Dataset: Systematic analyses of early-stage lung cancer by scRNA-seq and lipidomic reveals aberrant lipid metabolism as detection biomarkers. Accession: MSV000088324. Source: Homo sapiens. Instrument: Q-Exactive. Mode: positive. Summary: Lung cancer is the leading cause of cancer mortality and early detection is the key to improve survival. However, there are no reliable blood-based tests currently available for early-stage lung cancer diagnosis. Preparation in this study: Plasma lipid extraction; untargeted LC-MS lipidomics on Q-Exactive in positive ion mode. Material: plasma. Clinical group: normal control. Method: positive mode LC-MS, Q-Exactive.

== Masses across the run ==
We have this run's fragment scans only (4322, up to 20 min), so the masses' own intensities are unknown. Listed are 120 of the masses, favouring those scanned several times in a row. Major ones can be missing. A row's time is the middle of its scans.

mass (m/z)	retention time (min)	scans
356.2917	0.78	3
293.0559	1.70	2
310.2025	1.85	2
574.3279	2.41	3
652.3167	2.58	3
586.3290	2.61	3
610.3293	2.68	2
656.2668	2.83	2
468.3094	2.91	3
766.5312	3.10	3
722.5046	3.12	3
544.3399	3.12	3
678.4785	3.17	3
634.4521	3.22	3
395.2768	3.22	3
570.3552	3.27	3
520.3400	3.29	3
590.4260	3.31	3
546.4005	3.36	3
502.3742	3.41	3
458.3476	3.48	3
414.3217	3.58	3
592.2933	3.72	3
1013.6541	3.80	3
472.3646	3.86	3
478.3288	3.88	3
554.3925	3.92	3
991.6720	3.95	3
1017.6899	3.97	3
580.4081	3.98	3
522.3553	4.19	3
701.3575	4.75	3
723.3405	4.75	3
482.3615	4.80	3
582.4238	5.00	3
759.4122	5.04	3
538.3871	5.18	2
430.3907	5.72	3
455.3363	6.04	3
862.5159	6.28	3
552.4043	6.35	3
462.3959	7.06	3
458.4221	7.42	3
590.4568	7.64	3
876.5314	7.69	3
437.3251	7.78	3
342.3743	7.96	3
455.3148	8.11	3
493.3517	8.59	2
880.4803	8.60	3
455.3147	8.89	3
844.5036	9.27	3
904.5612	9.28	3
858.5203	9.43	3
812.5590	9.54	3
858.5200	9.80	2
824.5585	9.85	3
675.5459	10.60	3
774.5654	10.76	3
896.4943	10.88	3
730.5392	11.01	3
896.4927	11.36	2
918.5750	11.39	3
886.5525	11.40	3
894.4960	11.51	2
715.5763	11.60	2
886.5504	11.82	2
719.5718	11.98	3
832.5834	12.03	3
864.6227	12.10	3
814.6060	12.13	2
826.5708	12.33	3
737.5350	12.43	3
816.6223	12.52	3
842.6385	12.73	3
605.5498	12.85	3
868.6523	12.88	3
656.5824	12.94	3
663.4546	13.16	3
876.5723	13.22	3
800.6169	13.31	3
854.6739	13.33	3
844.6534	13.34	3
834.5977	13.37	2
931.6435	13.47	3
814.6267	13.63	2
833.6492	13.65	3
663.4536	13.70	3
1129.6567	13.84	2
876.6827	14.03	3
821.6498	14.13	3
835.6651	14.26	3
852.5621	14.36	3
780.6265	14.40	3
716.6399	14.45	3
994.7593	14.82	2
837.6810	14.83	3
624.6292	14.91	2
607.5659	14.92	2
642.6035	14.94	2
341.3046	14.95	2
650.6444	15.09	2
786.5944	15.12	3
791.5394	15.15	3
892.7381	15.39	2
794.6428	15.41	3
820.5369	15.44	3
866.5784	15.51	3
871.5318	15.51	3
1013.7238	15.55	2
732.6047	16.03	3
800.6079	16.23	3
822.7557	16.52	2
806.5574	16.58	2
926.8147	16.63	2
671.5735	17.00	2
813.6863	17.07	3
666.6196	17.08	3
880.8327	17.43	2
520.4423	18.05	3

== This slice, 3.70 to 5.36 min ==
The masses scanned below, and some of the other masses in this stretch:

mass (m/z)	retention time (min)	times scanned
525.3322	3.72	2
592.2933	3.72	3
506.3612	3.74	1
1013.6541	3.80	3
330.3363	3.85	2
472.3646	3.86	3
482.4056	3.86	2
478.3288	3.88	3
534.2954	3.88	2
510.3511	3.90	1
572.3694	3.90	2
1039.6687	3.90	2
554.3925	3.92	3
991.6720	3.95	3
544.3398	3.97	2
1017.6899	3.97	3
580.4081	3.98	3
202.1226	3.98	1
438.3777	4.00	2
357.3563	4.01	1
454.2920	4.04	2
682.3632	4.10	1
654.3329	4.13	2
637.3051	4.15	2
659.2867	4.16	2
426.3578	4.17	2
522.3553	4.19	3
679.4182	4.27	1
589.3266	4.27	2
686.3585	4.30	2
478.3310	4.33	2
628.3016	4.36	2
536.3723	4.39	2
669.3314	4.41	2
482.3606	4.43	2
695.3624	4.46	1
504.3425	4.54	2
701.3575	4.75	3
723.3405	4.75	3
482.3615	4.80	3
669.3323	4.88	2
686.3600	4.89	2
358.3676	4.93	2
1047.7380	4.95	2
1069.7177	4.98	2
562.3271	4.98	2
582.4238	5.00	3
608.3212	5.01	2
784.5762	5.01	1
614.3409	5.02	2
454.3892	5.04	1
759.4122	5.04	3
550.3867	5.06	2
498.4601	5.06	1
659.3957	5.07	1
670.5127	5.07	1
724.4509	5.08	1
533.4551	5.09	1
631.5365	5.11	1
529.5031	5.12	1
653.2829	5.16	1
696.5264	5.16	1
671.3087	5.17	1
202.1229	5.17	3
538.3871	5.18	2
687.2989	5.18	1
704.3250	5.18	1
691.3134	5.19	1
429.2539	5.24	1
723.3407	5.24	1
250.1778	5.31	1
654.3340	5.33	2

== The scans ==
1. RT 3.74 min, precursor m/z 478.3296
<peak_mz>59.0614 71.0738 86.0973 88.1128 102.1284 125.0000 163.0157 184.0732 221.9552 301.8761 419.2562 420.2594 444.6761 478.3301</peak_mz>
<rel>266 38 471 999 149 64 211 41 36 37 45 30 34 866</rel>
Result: Assigned product ions: 163.0157 C5H8O4P+, 102.1284 C6H16N+, 88.1128 C5H14N+, 86.0973 C5H12N+. A weak lead: LPC 16:0, C24H50NO7P, [M+H-H2O]+.

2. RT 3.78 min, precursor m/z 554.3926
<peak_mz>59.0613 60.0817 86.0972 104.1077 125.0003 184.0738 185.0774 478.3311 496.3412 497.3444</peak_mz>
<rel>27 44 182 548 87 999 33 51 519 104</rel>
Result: Ion C26H57N3O7P+, likely [M+NH4]+ of C26H53N2O7P; structure open.

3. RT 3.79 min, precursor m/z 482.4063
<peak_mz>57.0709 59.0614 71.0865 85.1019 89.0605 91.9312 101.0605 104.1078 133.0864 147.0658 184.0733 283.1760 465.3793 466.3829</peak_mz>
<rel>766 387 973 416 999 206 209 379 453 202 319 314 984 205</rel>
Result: Losses from the precursor: NH3 to 465.3793. Small ions: 89.0605 C4H9O2+, 85.1019 C6H13+, 71.0865 C5H11+, 59.0614 C2H7N2+, 57.0709 C4H9+. Possible markers: 89.0605 (polyethylene glycol unit).

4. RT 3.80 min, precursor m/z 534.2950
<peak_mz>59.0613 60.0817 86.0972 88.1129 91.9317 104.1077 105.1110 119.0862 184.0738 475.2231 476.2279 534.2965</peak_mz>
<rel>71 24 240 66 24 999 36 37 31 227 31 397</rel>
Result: Fragments: 104.1077 C5H14NO+, 86.0972 C5H12N+. Likely the lipid LPC 16:0 (C24H50NO7P, [M+K]+).

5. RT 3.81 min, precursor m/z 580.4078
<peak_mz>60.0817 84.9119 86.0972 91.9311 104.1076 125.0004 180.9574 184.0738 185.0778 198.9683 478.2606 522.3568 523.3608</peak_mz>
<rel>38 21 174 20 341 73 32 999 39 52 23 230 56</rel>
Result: Fragments: 522.3568 C26H53NO7P+, 125.0004 C2H6O4P+, 104.1076 C5H14NO+, 86.0972 C5H12N+. Ion formula probably C28H59N3O7P+.

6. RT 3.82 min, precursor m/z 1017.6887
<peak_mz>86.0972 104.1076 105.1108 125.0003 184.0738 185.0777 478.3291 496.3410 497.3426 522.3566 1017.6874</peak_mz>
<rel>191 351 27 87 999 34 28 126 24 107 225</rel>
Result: Small ions: 104.1076 C5H14NO+, 86.0972 C5H12N+. Possible markers: 104.1076 (choline).

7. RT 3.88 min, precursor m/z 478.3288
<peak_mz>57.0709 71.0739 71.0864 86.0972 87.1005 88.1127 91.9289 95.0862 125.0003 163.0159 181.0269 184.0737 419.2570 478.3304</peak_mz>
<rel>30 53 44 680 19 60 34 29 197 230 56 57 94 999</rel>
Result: Assigned ions: 163.0159 C5H8O4P+, 125.0003 C2H6O4P+, 86.0972 C5H12N+. Likely the lipid LPC 16:0 (C24H50NO7P, [M+H-H2O]+).

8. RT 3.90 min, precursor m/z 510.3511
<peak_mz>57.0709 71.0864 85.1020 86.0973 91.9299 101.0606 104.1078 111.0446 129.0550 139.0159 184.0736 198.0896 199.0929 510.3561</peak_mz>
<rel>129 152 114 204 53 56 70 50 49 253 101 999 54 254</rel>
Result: Fragments: 198.0896 C6H17NO4P+, 139.0159 C3H8O4P+, 86.0973 C5H12N+, 85.1020 C6H13+, 71.0864 C5H11+, 57.0709 C4H9+. Ion formula probably C25H53NO7P+.
Ranked candidates for C25H53NO7P [M]+: CCCCCCCCCCCCCCCC(=O)OCC(O)COP(=O)(OC)OCC[N+](C)(C)C: 33%; not listed: 67%

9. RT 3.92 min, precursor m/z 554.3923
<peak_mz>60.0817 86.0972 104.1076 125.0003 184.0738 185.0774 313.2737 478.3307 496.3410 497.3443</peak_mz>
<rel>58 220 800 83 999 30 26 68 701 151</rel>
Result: Fragment formulas: 496.3410 C24H51NO7P+, 104.1076 C5H14NO+, 86.0972 C5H12N+. Ion C26H57N3O7P+, likely [M+NH4]+ of C26H53N2O7P; structure open.

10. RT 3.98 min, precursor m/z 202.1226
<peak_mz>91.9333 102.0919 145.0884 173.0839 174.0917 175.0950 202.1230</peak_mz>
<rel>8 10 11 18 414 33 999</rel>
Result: Tentatively 6-ethoxy-2,4-dimethylquinoline, CCOc1ccc2nc(C)cc(C)c2c1 (C13H15NO, [M+H]+).
Ranked candidates for C13H15NO [M+H]+: 6-ethoxy-2,4-dimethylquinoline, CCOc1ccc2nc(C)cc(C)c2c1: 66%; not listed: 34%

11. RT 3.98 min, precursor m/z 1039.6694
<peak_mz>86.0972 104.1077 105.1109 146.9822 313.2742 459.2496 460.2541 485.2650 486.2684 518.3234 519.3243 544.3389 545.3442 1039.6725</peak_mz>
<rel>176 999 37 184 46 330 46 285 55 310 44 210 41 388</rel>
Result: Likely the lipid LPC 18:2 (C26H50NO7P, [2M+H]+). This ion alone may not settle the call.

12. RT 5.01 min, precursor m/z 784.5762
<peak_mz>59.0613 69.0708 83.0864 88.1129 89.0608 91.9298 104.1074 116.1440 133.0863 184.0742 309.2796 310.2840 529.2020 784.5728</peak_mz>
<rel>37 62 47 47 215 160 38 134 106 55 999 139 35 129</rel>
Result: Ion C40H82NO13+, likely [M+NH4]+ of C40H78O13; structure open. This scan alone may not settle the call.
Ranked candidates for C40H78O13 [M+NH4]+: CCCCCCCCC=CCCCCCCCC(=O)OCCOCCOCCOCCOCCOCCOCCOCCOCCOCCOCCO (in silico): 16%; not listed: 84%

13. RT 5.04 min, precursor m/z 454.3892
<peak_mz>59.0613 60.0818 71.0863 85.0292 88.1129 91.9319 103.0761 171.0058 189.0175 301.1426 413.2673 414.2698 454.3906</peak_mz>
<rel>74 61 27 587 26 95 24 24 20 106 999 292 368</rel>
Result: Assigned product ions: 85.0292 C4H5O2+, 60.0818 C3H10N+. Ion formula probably C27H52NO4+. Much of the strong signal is not assigned to this ion.

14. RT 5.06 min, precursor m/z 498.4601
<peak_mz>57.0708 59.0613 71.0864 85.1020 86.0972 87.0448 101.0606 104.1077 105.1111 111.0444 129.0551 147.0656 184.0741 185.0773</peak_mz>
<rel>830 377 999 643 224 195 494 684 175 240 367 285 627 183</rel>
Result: Small ions: 104.1077 C5H14NO+, 85.1020 C6H13+, 71.0864 C5H11+, 59.0613 C2H7N2+, 57.0708 C4H9+. Possible markers: 104.1077 (choline).

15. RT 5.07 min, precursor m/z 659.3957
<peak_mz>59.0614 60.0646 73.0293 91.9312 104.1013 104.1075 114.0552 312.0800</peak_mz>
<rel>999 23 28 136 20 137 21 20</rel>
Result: Small ions: 104.1075 C5H14NO+, 59.0614 C2H7N2+.

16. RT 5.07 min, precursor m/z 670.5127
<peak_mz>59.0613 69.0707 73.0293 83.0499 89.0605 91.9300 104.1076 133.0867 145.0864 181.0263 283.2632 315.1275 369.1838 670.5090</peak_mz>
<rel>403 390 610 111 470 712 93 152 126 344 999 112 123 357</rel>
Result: Assigned ions: 283.2632 C18H35O2+, 89.0605 C4H9O2+, 73.0293 C3H5O2+, 69.0707 C5H9+. [M+NH4]+ of C34H68O11; a weak lead is CCCCCCCCCCCCCCCC(=O)OCCOCCOCCOCCOCCOCCOCCOCCOCCO or something close to it.

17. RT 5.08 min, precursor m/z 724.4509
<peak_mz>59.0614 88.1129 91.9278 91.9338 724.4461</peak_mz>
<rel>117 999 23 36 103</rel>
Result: Formula candidates: C39H63N3NaO8+, score 0.09. Small ions: 88.1129 C5H14N+, 59.0614 C2H7N2+.

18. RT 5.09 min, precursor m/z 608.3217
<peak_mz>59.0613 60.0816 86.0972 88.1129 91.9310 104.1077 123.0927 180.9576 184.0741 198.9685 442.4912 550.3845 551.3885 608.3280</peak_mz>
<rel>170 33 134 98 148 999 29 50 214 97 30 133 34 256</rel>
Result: Small ions: 104.1077 C5H14NO+, 88.1129 C5H14N+, 86.0972 C5H12N+, 59.0613 C2H7N2+. Possible markers: 104.1077 (choline).

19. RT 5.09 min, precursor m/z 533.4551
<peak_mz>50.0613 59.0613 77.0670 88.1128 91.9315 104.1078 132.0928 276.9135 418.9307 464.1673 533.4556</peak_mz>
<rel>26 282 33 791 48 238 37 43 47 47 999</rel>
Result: Composition C32H62NaO4+; not identified further. This ion alone may not settle the call. Much of the strong signal is not assigned to this ion.

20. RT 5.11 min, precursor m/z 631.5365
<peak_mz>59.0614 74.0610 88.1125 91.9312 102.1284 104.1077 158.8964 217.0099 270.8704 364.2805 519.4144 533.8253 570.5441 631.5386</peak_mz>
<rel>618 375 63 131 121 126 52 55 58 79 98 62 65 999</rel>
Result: Small ions: 104.1077 C5H14NO+, 102.1284 C6H16N+, 88.1125 C5H14N+, 74.0610 C3H8NO+, 59.0614 C2H7N2+. Possible markers: 104.1077 (choline).

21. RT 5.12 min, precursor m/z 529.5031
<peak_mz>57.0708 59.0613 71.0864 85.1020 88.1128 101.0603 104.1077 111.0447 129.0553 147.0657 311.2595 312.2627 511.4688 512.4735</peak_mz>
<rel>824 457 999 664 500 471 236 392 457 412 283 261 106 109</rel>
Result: Composition C32H66NO4+; not identified further. Class: Fatty Acyls. What was isolated is the M+1 isotope of that ion.

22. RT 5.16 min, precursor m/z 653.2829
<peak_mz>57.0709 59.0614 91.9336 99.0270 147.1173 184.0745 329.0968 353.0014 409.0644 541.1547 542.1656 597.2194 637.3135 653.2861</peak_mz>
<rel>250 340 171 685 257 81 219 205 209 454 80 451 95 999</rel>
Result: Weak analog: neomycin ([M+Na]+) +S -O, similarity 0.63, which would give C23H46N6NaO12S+. Small ions: 59.0614 C2H7N2+, 57.0709 C4H9+.

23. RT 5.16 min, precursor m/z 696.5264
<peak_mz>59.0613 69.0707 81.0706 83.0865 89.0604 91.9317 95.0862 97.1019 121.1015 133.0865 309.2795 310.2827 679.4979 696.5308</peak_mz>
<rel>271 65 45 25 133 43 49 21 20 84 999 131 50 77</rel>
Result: Fragment formulas: 679.4979 C36H71O11+, 309.2795 C20H37O2+, 133.0865 C6H13O3+, 95.0862 C7H11+, 89.0604 C4H9O2+, 69.0707 C5H9+. [M+NH4]+ of C36H70O11; a weak lead is CCCCCCCCC=CCCCCCCCC(=O)OCCOCCOCCOCCOCCOCCOCCOCCOCCO or something close to it. Class: Fatty Acyls.

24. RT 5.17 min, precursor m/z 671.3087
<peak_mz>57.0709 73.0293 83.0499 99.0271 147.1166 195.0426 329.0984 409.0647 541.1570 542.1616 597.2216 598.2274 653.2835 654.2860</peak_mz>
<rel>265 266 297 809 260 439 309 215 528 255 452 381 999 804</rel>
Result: Formula candidates: C34H47N4O8S+, score 0.10. Losses from the precursor: NH3 to 654.2860. Small ions: 73.0293 C3H5O2+, 57.0709 C4H9+.

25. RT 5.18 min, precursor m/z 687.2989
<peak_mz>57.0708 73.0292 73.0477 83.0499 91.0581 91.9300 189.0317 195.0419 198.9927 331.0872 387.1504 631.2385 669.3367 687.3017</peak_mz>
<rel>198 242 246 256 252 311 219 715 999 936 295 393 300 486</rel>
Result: Losses from the precursor: C4H8 to 631.2385. Small ions: 73.0292 C3H5O2+, 57.0708 C4H9+.

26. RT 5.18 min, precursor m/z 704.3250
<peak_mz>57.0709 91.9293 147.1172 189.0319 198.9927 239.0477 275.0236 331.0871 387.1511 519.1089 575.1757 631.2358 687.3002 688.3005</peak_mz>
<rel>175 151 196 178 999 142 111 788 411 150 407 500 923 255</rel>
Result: Losses from the precursor: NH3 to 687.3002. Small ions: 57.0709 C4H9+.

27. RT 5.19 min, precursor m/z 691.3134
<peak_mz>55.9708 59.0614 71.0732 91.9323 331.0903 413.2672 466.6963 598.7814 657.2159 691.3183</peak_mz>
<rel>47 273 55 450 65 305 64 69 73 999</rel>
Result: Ion formula probably C34H54NaO9P2+. This ion alone may not settle the call.

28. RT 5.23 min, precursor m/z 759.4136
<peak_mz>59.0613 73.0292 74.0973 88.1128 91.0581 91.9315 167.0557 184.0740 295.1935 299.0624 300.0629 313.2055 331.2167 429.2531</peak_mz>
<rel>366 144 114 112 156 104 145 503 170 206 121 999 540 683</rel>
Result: Small ions: 88.1128 C5H14N+, 74.0973 C4H12N+, 73.0292 C3H5O2+, 59.0613 C2H7N2+.

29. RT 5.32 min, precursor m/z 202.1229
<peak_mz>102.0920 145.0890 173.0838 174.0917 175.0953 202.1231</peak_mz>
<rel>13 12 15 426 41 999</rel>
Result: Tentatively 6-ethoxy-2,4-dimethylquinoline, CCOc1ccc2nc(C)cc(C)c2c1 (C13H15NO, [M+H]+).
Ranked candidates for C13H15NO [M+H]+: 6-ethoxy-2,4-dimethylquinoline, CCOc1ccc2nc(C)cc(C)c2c1: 66%; not listed: 34%

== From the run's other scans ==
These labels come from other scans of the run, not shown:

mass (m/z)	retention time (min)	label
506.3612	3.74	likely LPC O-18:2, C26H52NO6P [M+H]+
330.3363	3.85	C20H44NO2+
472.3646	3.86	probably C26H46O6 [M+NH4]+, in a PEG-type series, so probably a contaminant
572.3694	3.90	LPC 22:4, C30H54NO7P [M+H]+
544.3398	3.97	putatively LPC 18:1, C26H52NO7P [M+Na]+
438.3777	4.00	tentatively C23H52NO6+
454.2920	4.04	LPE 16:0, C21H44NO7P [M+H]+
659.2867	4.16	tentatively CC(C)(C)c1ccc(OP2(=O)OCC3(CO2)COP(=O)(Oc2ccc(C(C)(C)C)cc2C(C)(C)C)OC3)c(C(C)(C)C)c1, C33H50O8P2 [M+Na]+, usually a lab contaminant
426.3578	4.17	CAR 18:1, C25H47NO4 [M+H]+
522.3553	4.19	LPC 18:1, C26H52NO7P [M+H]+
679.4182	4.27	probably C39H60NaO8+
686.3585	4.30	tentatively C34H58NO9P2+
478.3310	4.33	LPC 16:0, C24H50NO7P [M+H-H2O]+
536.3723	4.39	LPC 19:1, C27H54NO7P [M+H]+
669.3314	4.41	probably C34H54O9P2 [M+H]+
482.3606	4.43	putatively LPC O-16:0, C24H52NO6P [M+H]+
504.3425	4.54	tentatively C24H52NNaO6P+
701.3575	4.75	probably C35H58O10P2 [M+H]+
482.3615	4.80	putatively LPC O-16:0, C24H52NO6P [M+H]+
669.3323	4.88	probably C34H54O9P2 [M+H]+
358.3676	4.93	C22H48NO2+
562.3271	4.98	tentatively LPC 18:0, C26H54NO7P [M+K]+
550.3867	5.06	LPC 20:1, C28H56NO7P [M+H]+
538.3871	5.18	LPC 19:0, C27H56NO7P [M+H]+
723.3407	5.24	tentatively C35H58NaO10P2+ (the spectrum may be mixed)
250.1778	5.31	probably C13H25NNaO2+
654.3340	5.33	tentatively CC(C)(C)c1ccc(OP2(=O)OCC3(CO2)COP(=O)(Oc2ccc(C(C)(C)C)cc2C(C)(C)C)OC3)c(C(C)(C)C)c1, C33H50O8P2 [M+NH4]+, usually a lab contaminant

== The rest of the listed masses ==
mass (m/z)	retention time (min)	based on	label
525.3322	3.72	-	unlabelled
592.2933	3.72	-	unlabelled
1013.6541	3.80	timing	probably [2M+Na]+ of the molecule that gives 534.2954 (likely LPC 16:0)
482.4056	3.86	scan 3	unlabelled
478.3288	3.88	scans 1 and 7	likely LPC 16:0, C24H50NO7P [M+H-H2O]+
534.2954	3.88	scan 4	likely LPC 16:0, C24H50NO7P [M+K]+
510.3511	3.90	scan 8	tentatively C25H53NO7P+
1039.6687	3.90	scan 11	likely LPC 18:2, C26H50NO7P [2M+H]+
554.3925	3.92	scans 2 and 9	probably C26H53N2O7P [M+NH4]+
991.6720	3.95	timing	probably [2M+H]+ of the molecule that gives 534.2954 (likely LPC 16:0)
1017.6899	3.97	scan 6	unlabelled
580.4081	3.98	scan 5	tentatively C28H59N3O7P+
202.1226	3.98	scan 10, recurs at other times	tentatively 6-ethoxy-2,4-dimethylquinoline, C13H15NO [M+H]+ (perhaps background, or a peak's tail)
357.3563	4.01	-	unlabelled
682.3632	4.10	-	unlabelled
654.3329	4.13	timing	probably [M+NH4]+ of the molecule that gives 659.2867 (C33H50O8P2), usually a lab contaminant
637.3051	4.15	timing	probably [M+H]+ of the molecule that gives 659.2867 (C33H50O8P2), usually a lab contaminant
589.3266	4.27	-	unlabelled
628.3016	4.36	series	likely an ethoxylated polymer, one of a series with steps of C2H4O
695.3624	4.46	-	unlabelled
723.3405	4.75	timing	probably [M+Na]+ of the molecule that gives 701.3575 (C35H58O10P2)
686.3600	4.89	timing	probably [M+NH4]+ of the molecule that gives 669.3323 (C34H54O9P2)
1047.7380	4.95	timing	probably [2M+H]+ of the molecule that gives 562.3271 (tentatively LPC 18:0)
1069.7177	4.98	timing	probably [2M+Na]+ of the molecule that gives 562.3271 (tentatively LPC 18:0)
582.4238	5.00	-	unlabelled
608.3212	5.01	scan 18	unlabelled
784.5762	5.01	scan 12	probably C40H78O13 [M+NH4]+
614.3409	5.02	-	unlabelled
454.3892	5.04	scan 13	tentatively C27H52NO4+ (the spectrum may be mixed)
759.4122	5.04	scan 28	unlabelled
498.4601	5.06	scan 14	unlabelled
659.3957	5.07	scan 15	unlabelled
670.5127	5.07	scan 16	tentatively CCCCCCCCCCCCCCCC(=O)OCCOCCOCCOCCOCCOCCOCCOCCOCCO or an isomer, C34H68O11 [M+NH4]+, usually a lab contaminant
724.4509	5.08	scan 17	unlabelled
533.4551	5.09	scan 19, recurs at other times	probably C32H62NaO4+ (the spectrum may be mixed) (perhaps background, or a peak's tail)
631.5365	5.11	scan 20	unlabelled
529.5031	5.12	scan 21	perhaps an isotope peak of C32H66NO4+
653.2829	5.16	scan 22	unlabelled
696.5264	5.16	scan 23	tentatively CCCCCCCCC=CCCCCCCCC(=O)OCCOCCOCCOCCOCCOCCOCCOCCOCCO or an isomer, C36H70O11 [M+NH4]+, usually a lab contaminant
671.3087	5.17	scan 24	unlabelled
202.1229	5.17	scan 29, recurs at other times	tentatively 6-ethoxy-2,4-dimethylquinoline, C13H15NO [M+H]+ (perhaps background, or a peak's tail)
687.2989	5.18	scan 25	unlabelled
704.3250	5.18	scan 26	unlabelled
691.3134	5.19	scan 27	tentatively C34H54NaO9P2+
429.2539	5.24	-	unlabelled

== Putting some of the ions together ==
- At 3.88 min, 3 masses probably come from one molecule, likely LPC 16:0 (C24H50NO7P): 534.2954 [M+K]+, 991.6720 [2M+H]+ and 1013.6541 [2M+Na]+.
- At 4.16 min, 3 masses probably come from one molecule, tentatively CC(C)(C)c1ccc(OP2(=O)OCC3(CO2)COP(=O)(Oc2ccc(C(C)(C)C)cc2C(C)(C)C)OC3)c(C(C)(C)C)c1 (C33H50O8P2), usually a lab contaminant: 659.2867 [M+Na]+, 637.3051 [M+H]+ and 654.3329 [M+NH4]+.
- At 4.75 min, 2 masses probably come from one molecule, C35H58O10P2: 701.3575 [M+H]+ and 723.3405 [M+Na]+.
- At 4.88 min, 2 masses probably come from one molecule, C34H54O9P2: 669.3323 [M+H]+ and 686.3600 [M+NH4]+.
- At 4.98 min, 3 masses probably come from one molecule, tentatively LPC 18:0 (C26H54NO7P): 562.3271 [M+K]+, 1047.7380 [2M+H]+ and 1069.7177 [2M+Na]+.